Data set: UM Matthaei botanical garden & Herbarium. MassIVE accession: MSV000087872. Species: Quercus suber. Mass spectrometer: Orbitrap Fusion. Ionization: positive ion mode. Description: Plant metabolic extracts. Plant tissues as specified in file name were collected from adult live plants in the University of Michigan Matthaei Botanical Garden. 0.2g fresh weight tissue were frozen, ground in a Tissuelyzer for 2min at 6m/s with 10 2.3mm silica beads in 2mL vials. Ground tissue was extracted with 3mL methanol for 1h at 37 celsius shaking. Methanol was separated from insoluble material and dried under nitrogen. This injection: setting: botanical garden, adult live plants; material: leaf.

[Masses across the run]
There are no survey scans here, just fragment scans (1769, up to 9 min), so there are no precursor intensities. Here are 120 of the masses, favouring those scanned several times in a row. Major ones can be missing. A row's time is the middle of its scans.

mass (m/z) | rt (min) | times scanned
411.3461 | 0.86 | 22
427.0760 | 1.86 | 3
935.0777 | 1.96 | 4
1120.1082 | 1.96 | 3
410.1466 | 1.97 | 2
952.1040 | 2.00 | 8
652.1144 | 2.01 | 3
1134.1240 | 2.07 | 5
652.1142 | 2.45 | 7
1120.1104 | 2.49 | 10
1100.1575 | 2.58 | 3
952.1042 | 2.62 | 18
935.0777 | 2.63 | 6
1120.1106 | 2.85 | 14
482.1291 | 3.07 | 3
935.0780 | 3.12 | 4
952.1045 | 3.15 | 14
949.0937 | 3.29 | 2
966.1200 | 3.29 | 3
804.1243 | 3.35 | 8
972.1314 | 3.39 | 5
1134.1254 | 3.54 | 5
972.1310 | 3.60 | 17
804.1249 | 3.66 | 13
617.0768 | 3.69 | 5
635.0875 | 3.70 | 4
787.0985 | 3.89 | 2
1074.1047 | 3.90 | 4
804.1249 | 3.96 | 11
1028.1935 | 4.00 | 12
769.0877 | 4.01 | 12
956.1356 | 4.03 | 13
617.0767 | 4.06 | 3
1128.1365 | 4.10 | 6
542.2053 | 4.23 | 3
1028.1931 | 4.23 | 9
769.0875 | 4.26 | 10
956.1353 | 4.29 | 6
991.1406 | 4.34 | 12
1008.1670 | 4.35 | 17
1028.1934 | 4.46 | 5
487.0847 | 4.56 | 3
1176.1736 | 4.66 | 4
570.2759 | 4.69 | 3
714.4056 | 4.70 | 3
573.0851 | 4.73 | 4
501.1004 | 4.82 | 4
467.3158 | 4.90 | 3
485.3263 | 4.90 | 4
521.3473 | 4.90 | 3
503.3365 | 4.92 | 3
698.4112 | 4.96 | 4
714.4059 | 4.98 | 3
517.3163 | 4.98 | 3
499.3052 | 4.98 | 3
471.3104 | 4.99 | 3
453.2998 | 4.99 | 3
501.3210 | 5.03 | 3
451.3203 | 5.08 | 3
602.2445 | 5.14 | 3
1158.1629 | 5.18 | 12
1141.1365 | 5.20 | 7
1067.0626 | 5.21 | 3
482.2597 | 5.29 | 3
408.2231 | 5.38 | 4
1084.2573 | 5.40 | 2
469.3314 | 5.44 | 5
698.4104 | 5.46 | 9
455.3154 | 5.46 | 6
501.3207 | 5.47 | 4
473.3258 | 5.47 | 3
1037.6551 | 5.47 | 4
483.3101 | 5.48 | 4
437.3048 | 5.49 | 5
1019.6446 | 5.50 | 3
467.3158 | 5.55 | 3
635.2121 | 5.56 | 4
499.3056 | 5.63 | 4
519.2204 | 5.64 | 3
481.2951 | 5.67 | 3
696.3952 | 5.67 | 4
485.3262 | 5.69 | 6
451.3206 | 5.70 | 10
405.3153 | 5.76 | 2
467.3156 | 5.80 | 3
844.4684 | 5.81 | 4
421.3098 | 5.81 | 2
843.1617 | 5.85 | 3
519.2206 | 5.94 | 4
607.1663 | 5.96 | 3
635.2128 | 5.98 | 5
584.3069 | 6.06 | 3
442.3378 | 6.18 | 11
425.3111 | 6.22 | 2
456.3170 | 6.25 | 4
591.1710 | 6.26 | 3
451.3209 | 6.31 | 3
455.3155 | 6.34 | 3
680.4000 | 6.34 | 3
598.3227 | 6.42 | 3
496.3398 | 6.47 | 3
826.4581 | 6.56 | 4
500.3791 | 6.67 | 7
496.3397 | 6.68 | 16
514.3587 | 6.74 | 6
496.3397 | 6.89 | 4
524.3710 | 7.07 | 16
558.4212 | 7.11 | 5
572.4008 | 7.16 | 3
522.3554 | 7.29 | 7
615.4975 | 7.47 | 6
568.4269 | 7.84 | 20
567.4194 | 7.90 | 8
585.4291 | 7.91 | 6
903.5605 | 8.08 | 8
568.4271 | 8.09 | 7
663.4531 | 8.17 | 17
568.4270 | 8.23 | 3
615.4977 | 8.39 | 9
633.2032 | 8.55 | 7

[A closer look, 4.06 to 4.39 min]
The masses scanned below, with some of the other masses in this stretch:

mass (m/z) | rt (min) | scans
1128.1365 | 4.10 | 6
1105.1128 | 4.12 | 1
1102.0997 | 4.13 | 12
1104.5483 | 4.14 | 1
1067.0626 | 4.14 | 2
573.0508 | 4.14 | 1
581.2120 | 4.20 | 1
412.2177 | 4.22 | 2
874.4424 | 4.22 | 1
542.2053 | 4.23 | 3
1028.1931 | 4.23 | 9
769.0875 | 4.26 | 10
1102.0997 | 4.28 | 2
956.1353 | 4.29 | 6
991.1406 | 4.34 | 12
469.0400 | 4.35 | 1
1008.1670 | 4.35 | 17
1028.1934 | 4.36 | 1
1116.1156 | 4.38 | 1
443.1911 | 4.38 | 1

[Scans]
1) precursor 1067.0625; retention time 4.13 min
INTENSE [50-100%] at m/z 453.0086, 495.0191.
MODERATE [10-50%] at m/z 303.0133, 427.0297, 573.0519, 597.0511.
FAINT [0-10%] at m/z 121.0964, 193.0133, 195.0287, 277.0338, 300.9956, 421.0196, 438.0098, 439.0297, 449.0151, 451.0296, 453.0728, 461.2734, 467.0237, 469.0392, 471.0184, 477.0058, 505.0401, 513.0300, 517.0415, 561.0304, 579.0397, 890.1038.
Tentatively O=C1OCC2OC(O)C3OC(=O)c4cc(O)c(O)c(O)c4-c4c(cc(O)c(O)c4O)C(=O)OC3C2OC(=O)c2cc(O)c(O)c(O)c2-c2c(O)c(O)c3oc(=O)c4c(c(O)c(O)c5oc(=O)c2c3c54)-c2cc1c(O)c(O)c2O or a related isomer (C48H28O30, [M+H-H2O]+).
Assigned peaks:
195.0287 = C9H7O5+
427.0297 = C20H11O11+
439.0297 = C21H11O11+
471.0184 = C21H11O13+

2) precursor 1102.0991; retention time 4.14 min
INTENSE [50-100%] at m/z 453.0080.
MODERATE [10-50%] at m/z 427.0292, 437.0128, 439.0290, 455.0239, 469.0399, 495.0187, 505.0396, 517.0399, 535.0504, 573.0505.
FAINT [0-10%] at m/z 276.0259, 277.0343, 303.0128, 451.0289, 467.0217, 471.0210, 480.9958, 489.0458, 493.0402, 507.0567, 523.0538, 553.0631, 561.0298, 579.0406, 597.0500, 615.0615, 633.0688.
The ion is C48H32NO30+.

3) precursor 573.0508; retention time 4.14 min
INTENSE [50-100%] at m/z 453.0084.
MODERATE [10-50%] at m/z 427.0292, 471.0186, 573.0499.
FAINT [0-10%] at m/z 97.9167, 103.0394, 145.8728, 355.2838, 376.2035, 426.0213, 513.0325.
Formula only (level 4): ion C25H17O16+; adduct uncertain.
Assigned peaks:
427.0292 = C20H11O11+
471.0186 = C21H11O13+
573.0499 = C25H17O16+ (precursor)

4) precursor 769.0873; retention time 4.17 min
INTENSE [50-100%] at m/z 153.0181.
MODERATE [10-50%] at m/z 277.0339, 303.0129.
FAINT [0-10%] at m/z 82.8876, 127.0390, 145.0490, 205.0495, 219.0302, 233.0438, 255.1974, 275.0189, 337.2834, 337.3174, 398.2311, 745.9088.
The ion is C34H25O21+. Class: Tannins.
Assigned peaks:
127.0390 = C6H7O3+
153.0181 = C7H5O4+
277.0339 = C13H9O7+

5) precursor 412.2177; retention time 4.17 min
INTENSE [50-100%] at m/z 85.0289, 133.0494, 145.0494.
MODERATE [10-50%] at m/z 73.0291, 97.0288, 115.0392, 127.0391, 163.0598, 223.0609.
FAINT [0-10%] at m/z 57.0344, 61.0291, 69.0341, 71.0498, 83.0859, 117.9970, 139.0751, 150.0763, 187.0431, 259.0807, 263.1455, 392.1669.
Neutral formula C17H30O10 ([M+NH4]+); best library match 3-Hexenylvicianoside, SMILES CCC=CCCOC1OC(COC2OCC(O)C(O)C2O)C(O)C(O)C1O. Isomers are not excluded. Belongs to Lipids and lipid-like molecules / Fatty Acyls.
Assigned peaks:
57.0344 = C3H5O+
61.0291 = C2H5O2+
69.0341 = C4H5O+
71.0498 = C4H7O+
73.0291 = C3H5O2+
83.0859 = C6H11+
85.0289 = C4H5O2+
97.0288 = C5H5O2+
115.0392 = C5H7O3+
127.0391 = C6H7O3+
133.0494 = C5H9O4+
139.0751 = C8H11O2+
145.0494 = C6H9O4+
150.0763 = C5H12NO4+
163.0598 = C6H11O5+
223.0609 = C11H11O5+

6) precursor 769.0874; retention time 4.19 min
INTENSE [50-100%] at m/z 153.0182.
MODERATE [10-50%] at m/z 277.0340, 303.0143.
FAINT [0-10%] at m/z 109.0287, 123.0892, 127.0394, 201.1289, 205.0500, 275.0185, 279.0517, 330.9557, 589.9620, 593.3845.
The ion is C34H25O21+. Class: Tannins.
Assigned peaks:
127.0394 = C6H7O3+
153.0182 = C7H5O4+
277.0340 = C13H9O7+

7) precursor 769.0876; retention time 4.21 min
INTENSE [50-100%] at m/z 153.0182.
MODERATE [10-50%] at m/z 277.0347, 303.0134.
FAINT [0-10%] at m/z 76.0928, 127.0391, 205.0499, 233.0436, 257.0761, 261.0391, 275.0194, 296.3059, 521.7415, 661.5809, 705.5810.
The ion is C34H25O21+. Class: Tannins.
Assigned peaks:
127.0391 = C6H7O3+
153.0182 = C7H5O4+
277.0347 = C13H9O7+

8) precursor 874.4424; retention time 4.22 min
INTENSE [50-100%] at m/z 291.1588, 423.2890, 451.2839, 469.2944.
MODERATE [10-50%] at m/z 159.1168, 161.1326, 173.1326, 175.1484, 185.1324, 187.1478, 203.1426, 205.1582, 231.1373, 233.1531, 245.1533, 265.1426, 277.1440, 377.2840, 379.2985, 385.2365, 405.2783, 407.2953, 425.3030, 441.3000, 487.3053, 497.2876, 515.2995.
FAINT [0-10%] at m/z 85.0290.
C42H68NO18+; most likely C42H64O18 as [M+NH4]+. No structure assigned.
Assigned peaks:
85.0290 = C4H5O2+
159.1168 = C12H15+
161.1326 = C12H17+
173.1326 = C13H17+
175.1484 = C13H19+
185.1324 = C14H17+
187.1478 = C14H19+
203.1426 = C14H19O+
205.1582 = C14H21O+
231.1373 = C15H19O2+
233.1531 = C15H21O2+
245.1533 = C16H21O2+
265.1426 = C15H21O4+
277.1440 = C16H21O4+
291.1588 = C17H23O4+
377.2840 = C27H37O+
385.2365 = C24H33O4+
405.2783 = C28H37O2+
407.2953 = C28H39O2+
423.2890 = C28H39O3+
441.3000 = C28H41O4+
451.2839 = C29H39O4+
469.2944 = C29H41O5+
487.3053 = C29H43O6+
515.2995 = C30H43O7+

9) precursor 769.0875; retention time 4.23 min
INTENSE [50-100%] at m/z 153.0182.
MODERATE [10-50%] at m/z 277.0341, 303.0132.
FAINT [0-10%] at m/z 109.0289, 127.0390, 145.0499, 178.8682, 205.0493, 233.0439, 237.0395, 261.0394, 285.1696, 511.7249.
The ion is C34H25O21+. Class: Tannins.
Assigned peaks:
127.0390 = C6H7O3+
153.0182 = C7H5O4+
277.0341 = C13H9O7+

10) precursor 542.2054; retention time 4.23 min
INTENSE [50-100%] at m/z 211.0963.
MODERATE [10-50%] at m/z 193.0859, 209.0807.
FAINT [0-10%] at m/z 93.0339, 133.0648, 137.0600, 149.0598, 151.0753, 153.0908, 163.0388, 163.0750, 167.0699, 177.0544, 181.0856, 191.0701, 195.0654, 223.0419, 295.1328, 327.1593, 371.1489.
Best ion formula, uncertain: C25H36NO10S+.
Assigned peaks:
177.0544 = C10H9O3+
181.0856 = C10H13O3+
193.0859 = C11H13O3+
209.0807 = C11H13O4+
211.0963 = C11H15O4+
223.0419 = C11H11O3S+

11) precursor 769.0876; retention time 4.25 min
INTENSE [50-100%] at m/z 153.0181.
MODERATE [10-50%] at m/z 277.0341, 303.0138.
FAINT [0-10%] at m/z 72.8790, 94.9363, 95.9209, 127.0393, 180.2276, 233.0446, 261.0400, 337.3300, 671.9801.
The ion is C34H25O21+. Class: Tannins.
Assigned peaks:
127.0393 = C6H7O3+
153.0181 = C7H5O4+
277.0341 = C13H9O7+

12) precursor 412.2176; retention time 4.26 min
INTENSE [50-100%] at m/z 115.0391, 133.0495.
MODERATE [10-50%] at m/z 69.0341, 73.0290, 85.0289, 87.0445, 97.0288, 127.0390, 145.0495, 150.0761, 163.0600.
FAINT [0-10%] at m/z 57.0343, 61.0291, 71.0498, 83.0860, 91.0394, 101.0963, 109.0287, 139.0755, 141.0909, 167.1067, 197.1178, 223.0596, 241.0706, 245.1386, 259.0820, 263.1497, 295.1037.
Tentatively CC(C)=CCCOC1OC(COC2OCC(O)(CO)C2O)C(O)C(O)C1O or a related isomer (C17H30O10, [M+NH4]+). Class: Fatty Acyls.
Assigned peaks:
57.0343 = C3H5O+
61.0291 = C2H5O2+
69.0341 = C4H5O+
73.0290 = C3H5O2+
83.0860 = C6H11+
85.0289 = C4H5O2+
87.0445 = C4H7O2+
97.0288 = C5H5O2+
115.0391 = C5H7O3+
127.0390 = C6H7O3+
133.0495 = C5H9O4+
145.0495 = C6H9O4+
150.0761 = C5H12NO4+
163.0600 = C6H11O5+
167.1067 = C10H15O2+

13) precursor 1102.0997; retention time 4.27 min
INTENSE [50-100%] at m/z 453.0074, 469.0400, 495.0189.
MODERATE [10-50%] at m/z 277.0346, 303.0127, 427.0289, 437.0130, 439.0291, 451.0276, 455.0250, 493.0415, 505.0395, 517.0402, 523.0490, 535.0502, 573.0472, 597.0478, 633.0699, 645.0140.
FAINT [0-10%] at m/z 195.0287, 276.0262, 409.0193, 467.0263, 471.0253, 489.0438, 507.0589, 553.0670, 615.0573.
The ion is C48H32NO30+. Class: Tannins.
Assigned peaks:
195.0287 = C9H7O5+
277.0346 = C13H9O7+
427.0289 = C20H11O11+
439.0291 = C21H11O11+
455.0250 = C21H11O12+
469.0400 = C22H13O12+
471.0253 = C14H15O18+
493.0415 = C24H13O12+

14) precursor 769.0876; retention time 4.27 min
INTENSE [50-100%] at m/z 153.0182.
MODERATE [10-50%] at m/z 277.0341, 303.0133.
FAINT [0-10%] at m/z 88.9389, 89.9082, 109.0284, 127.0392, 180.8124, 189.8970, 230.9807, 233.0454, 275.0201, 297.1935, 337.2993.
The ion is C34H25O21+. Class: Tannins.
Assigned peaks:
127.0392 = C6H7O3+
153.0182 = C7H5O4+
277.0341 = C13H9O7+

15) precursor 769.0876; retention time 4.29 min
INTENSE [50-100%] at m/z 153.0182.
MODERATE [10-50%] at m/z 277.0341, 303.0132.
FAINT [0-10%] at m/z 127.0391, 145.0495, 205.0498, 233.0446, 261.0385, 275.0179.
The ion is C34H25O21+. Class: Tannins.
Assigned peaks:
127.0391 = C6H7O3+
153.0182 = C7H5O4+
277.0341 = C13H9O7+

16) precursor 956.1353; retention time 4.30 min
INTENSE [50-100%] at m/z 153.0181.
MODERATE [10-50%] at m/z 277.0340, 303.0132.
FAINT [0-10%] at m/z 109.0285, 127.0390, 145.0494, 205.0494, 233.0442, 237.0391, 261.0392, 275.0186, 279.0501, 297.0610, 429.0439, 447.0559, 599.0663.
Tentatively Tellimagrandin II, O=C(OC1OC2COC(=O)c3cc(O)c(O)c(O)c3-c3c(cc(O)c(O)c3O)C(=O)OC2C(OC(=O)c2cc(O)c(O)c(O)c2)C1OC(=O)c1cc(O)c(O)c(O)c1)c1cc(O)c(O)c(O)c1 or a related isomer (C41H30O26, [M+NH4]+). Class: Tannins.
Assigned peaks:
127.0390 = C6H7O3+
153.0181 = C7H5O4+
277.0340 = C13H9O7+
Structure candidates for C41H30O26 [M+NH4]+, most likely first:
Tellimagrandin II, O=C(OC1OC2COC(=O)c3cc(O)c(O)c(O)c3-c3c(cc(O)c(O)c3O)C(=O)OC2C(OC(=O)c2cc(O)c(O)c(O)c2)C1OC(=O)c1cc(O)c(O)c(O)c1)c1cc(O)c(O)c(O)c1, p=0.33
Nupharin A, O=C(OCC1OC(OC(=O)c2cc(O)c(O)c(O)c2)C(OC(=O)c2cc(O)c(O)c(O)c2)C2OC(=O)c3cc(O)c(O)c(O)c3-c3c(cc(O)c(O)c3O)C(=O)OC12)c1cc(O)c(O)c(O)c1, p=0.17
Punicafolin, O=C(OC1OC2COC(=O)c3cc(O)c(O)c(O)c3-c3c(cc(O)c(O)c3O)C(=O)OC(C2OC(=O)c2cc(O)c(O)c(O)c2)C1OC(=O)c1cc(O)c(O)c(O)c1)c1cc(O)c(O)c(O)c1, p=0.05
O=C1C(O)=CC2C(=O)OC3C(OC(=O)c4cc(O)c(O)c(O)c4)OC(COC(=O)c4cc(O)c(O)c(O)c4)C(OC(=O)c4cc(O)c(O)c(O)c4C2=C1O)C3OC(=O)c1cc(O)c(O)c(O)c1, p=0.04
other, p=0.41

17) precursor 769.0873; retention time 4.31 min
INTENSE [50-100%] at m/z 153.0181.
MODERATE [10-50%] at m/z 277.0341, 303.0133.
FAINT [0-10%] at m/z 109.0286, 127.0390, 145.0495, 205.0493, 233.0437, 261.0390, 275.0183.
The ion is C34H25O21+. Class: Tannins.
Assigned peaks:
127.0390 = C6H7O3+
153.0181 = C7H5O4+
277.0341 = C13H9O7+

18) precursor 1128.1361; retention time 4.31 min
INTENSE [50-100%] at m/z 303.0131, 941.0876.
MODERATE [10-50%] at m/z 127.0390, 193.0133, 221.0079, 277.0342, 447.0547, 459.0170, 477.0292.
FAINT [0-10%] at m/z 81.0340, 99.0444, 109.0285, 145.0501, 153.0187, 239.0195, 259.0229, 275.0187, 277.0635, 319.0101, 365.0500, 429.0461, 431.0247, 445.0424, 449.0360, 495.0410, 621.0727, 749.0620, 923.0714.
Fragments with one fitting formula: 127.0390 C6H7O3+, 109.0285 C6H5O2+, 81.0340 C5H5O+.

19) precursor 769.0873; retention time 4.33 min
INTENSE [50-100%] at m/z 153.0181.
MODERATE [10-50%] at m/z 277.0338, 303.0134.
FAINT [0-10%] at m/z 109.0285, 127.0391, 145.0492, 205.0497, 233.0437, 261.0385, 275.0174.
The ion is C34H25O21+. Class: Tannins.
Assigned peaks:
127.0391 = C6H7O3+
153.0181 = C7H5O4+
277.0338 = C13H9O7+

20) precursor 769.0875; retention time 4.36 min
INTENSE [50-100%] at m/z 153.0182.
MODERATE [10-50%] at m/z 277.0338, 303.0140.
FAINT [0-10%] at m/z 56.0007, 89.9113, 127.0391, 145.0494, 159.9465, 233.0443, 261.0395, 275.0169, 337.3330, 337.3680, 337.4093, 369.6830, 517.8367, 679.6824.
The ion is C34H25O21+. Class: Tannins.
Assigned peaks:
127.0391 = C6H7O3+
153.0182 = C7H5O4+
277.0338 = C13H9O7+

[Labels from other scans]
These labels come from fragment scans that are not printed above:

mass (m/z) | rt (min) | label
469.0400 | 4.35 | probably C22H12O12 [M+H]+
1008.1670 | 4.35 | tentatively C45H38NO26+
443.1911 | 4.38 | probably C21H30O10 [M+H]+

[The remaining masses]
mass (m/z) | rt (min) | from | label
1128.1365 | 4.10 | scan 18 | unknown
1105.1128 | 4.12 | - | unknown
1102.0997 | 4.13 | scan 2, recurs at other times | probably C48H32NO30+ (perhaps background, or a peak's tail)
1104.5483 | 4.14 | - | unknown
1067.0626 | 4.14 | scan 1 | tentatively O=C1OCC2OC(O)C3OC(=O)c4cc(O)c(O)c(O)c4-c4c(cc(O)c(O)c4O)C(=O)OC3C2OC(=O)c2cc(O)c(O)c(O)c2-c2c(O)c(O)c3oc(=O)c4c(c(O)c(O)c5oc(=O)c2c3c54)-c2cc1c(O)c(O)c2O or an isomer, C48H28O30 [M+H-H2O]+
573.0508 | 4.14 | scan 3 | C25H17O16+
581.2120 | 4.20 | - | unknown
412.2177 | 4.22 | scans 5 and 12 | putatively 3-Hexenylvicianoside or an isomer, C17H30O10 [M+NH4]+
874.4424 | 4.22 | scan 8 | probably C42H64O18 [M+NH4]+
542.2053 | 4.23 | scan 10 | tentatively C25H36NO10S+
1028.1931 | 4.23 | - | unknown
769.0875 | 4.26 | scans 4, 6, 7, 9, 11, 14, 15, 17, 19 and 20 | C34H25O21+
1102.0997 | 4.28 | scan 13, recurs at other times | C48H32NO30+ (perhaps background, or a peak's tail)
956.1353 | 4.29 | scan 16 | tentatively Tellimagrandin II or an isomer, C41H30O26 [M+NH4]+
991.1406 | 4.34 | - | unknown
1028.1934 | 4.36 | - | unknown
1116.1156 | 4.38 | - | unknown